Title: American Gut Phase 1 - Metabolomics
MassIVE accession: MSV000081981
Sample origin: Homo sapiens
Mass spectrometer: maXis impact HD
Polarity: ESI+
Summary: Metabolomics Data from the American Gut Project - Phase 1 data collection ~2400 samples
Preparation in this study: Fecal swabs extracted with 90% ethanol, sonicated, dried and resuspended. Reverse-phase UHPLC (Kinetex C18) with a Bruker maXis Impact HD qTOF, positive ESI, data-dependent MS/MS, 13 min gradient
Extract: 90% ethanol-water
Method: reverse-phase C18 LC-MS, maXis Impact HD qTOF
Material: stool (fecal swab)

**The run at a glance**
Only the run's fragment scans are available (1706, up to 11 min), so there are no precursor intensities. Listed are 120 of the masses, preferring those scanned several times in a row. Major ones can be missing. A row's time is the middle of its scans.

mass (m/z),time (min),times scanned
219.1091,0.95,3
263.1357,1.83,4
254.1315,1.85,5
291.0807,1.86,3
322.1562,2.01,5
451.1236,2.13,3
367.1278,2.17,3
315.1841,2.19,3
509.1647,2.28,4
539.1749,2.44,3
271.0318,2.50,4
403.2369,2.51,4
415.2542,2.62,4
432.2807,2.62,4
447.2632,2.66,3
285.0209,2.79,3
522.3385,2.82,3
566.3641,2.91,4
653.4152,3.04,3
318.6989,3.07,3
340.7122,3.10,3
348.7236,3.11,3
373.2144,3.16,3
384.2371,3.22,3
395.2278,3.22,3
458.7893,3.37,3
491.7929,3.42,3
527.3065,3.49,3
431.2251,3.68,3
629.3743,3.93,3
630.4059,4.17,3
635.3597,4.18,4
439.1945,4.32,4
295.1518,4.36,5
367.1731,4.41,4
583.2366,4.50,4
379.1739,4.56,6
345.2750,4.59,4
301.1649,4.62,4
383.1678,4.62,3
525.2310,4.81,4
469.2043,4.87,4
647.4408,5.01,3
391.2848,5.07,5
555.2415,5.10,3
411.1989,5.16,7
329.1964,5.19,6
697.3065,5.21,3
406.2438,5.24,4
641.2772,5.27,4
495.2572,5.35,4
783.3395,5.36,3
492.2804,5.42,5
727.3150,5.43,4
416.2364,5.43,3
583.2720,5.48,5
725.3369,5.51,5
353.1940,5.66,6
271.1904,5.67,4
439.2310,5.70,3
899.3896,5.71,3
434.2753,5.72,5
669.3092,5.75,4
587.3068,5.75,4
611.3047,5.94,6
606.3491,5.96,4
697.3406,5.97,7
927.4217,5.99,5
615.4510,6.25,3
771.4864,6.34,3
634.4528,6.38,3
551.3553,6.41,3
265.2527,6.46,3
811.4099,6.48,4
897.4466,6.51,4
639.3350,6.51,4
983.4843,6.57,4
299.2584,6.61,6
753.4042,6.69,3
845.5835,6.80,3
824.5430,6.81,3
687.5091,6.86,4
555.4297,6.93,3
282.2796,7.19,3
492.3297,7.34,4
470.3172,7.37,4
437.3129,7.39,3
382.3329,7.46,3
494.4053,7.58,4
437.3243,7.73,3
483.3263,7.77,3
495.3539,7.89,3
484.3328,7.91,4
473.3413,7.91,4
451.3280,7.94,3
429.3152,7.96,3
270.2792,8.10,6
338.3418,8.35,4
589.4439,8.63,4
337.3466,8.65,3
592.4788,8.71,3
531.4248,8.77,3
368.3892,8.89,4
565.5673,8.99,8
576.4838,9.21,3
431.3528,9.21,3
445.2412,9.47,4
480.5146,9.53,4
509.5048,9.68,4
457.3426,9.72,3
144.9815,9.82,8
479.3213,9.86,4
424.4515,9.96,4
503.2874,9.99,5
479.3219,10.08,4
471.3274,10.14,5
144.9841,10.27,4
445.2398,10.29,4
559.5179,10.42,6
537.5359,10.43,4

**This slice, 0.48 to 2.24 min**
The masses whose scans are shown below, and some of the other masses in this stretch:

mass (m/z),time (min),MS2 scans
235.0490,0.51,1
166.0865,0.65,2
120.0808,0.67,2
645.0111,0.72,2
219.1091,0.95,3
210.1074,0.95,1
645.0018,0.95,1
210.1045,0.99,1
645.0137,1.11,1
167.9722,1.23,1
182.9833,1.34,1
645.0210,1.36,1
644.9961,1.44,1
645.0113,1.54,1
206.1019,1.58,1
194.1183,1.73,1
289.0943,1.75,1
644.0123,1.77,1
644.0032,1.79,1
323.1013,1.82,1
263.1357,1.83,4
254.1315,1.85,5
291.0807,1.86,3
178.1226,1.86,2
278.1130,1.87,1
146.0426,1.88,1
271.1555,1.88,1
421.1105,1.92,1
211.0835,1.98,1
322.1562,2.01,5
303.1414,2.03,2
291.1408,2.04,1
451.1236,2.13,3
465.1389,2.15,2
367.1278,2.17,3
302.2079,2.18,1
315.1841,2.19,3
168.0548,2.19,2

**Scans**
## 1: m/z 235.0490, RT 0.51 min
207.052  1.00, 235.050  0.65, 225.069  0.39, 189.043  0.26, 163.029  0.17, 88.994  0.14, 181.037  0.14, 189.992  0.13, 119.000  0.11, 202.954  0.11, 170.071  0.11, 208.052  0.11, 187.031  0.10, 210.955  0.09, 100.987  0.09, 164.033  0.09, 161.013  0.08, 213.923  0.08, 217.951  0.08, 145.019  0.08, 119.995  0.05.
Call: Reads as metal adduct ion.

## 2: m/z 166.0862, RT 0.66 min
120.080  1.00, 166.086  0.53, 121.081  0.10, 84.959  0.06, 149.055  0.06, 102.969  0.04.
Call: The ion is C9H12NO2+. A better scan would help confirm this.
Peak formulas, by exact mass:
  m/z 120.080 C8H10N+
  m/z 166.086 C9H12NO2+ (precursor)

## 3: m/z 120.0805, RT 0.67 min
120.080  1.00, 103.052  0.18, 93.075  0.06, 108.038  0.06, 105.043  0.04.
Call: Best ion formula, uncertain: C8H10N+.

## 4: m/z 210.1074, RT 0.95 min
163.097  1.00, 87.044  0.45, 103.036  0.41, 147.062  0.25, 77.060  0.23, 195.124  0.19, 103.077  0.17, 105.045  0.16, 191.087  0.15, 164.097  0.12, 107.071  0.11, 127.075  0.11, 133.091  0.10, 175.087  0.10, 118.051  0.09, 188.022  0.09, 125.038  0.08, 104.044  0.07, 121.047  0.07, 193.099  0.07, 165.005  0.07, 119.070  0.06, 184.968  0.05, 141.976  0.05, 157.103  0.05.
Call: Small ions: 118.051 C4H8NO3+, 107.071 C4H11O3+, 105.045 C6H5N2+, 77.060 C3H9O2+.

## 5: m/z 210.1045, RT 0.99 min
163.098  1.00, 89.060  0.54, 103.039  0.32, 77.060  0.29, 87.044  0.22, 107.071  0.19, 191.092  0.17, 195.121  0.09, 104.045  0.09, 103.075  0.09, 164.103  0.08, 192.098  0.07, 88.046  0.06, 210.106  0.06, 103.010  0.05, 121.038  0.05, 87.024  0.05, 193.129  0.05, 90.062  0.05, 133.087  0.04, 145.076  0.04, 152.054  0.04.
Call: No confident match or formula.

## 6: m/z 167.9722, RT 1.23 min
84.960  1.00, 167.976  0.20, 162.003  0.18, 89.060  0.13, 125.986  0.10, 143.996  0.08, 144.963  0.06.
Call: Reads as inorganic or metal-containing ion.

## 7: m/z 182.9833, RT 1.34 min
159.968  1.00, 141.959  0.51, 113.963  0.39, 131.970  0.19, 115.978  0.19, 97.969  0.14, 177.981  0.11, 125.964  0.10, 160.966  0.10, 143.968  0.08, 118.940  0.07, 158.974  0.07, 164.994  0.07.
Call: Reads as inorganic or metal-containing ion.

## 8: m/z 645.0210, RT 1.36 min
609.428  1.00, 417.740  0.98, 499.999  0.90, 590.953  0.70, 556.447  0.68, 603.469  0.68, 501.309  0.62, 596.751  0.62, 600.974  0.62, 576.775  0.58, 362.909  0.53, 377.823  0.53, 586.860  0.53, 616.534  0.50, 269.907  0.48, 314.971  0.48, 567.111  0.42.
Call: Reads as inorganic or metal-containing ion.

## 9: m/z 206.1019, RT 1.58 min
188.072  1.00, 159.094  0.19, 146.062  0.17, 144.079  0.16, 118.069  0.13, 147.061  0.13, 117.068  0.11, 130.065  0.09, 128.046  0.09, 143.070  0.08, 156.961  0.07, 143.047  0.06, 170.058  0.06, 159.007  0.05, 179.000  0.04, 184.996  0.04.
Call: Small ions: 143.070 C7H11O3+.

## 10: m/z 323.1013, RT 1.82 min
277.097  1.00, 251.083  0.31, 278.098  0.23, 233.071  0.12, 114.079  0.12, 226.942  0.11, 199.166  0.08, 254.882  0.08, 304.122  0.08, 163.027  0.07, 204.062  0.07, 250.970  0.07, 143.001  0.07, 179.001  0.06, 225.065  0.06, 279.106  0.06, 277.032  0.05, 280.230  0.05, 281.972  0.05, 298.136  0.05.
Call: Best ion formula, uncertain: C18H15N2O4+. A better scan would help confirm this.
Peak formulas, by exact mass:
  m/z 225.065 C13H9N2O2+
  m/z 233.071 C15H9N2O+
  m/z 277.097 C17H13N2O2+

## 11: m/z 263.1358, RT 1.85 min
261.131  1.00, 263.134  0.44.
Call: Best ion formula, uncertain: C12H20N2NaO3+. Another ion of the same compound would help confirm this.

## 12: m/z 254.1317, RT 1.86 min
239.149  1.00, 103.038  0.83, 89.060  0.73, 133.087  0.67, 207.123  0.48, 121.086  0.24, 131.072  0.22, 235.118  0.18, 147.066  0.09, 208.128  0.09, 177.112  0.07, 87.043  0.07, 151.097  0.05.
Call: Small ions: 103.038 C4H7O3+.

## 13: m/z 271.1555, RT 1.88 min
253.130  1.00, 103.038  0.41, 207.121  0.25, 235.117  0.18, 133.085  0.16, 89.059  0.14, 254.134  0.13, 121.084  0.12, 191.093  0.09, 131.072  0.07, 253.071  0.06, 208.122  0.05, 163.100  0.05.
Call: Unknown.

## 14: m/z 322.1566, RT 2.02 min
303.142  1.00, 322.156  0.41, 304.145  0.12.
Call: Best ion formula, uncertain: C19H20N3O2+. A better scan would help confirm this.

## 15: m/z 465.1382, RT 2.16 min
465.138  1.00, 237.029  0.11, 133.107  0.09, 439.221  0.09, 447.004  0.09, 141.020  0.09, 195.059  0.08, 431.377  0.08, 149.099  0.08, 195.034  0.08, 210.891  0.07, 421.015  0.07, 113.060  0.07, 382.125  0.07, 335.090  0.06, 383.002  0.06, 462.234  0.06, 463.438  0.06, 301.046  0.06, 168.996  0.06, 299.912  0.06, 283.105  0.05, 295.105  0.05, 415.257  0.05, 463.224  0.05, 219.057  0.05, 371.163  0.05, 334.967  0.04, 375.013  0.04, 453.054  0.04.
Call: Best ion formula, uncertain: C20H26NaO11+. A better scan would help confirm this.

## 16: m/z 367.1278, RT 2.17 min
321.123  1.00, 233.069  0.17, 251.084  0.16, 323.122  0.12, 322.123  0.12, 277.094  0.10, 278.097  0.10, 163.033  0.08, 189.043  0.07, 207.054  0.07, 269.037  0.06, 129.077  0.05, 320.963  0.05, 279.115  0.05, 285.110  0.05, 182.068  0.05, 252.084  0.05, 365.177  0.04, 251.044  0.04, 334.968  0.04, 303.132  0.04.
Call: Best ion formula, uncertain: C18H18F3N2O3+. A better scan would help confirm this.

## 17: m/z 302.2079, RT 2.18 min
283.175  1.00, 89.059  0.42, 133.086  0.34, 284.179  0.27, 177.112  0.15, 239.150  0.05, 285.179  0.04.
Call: Reads as magnesium adduct ion (MgC16H31O2Na+).

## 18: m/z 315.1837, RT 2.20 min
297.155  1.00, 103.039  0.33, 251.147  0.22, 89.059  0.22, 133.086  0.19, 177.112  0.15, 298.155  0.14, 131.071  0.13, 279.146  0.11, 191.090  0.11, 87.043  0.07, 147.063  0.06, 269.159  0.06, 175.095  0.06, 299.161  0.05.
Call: Reads as magnesium adduct ion (MgC15H31O3S+).

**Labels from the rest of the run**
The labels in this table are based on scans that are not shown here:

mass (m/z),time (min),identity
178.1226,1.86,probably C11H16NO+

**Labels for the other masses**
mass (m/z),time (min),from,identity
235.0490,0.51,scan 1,probably a metal adduct ion
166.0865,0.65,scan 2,probably C9H12NO2+
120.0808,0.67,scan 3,tentatively C8H10N+
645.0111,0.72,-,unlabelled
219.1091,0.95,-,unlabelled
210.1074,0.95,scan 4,unlabelled
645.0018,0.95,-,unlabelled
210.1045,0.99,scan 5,unlabelled
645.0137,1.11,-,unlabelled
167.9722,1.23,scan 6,probably an inorganic or metal-containing ion
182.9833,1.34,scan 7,probably an inorganic or metal-containing ion
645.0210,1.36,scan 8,probably an inorganic or metal-containing ion
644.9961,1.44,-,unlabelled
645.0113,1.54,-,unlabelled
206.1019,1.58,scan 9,unlabelled
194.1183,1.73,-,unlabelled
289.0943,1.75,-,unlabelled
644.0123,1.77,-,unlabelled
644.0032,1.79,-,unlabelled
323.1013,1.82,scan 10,tentatively C18H15N2O4+
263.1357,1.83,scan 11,tentatively C12H20N2NaO3+
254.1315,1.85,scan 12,unlabelled
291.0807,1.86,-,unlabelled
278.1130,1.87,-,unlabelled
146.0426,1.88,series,"likely a PEG-type polymer or detergent, one of a series 44.026 Da apart in neutral mass"
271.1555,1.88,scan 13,unlabelled
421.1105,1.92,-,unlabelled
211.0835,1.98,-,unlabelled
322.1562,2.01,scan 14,tentatively C19H20N3O2+
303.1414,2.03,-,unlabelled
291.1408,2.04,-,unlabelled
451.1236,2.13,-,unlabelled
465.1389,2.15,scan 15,tentatively C20H26NaO11+
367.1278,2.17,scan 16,tentatively C18H18F3N2O3+
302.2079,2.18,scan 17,probably a magnesium adduct ion
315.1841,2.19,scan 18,probably a magnesium adduct ion
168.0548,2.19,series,"likely a PEG-type polymer or detergent, one of a series 44.026 Da apart in neutral mass"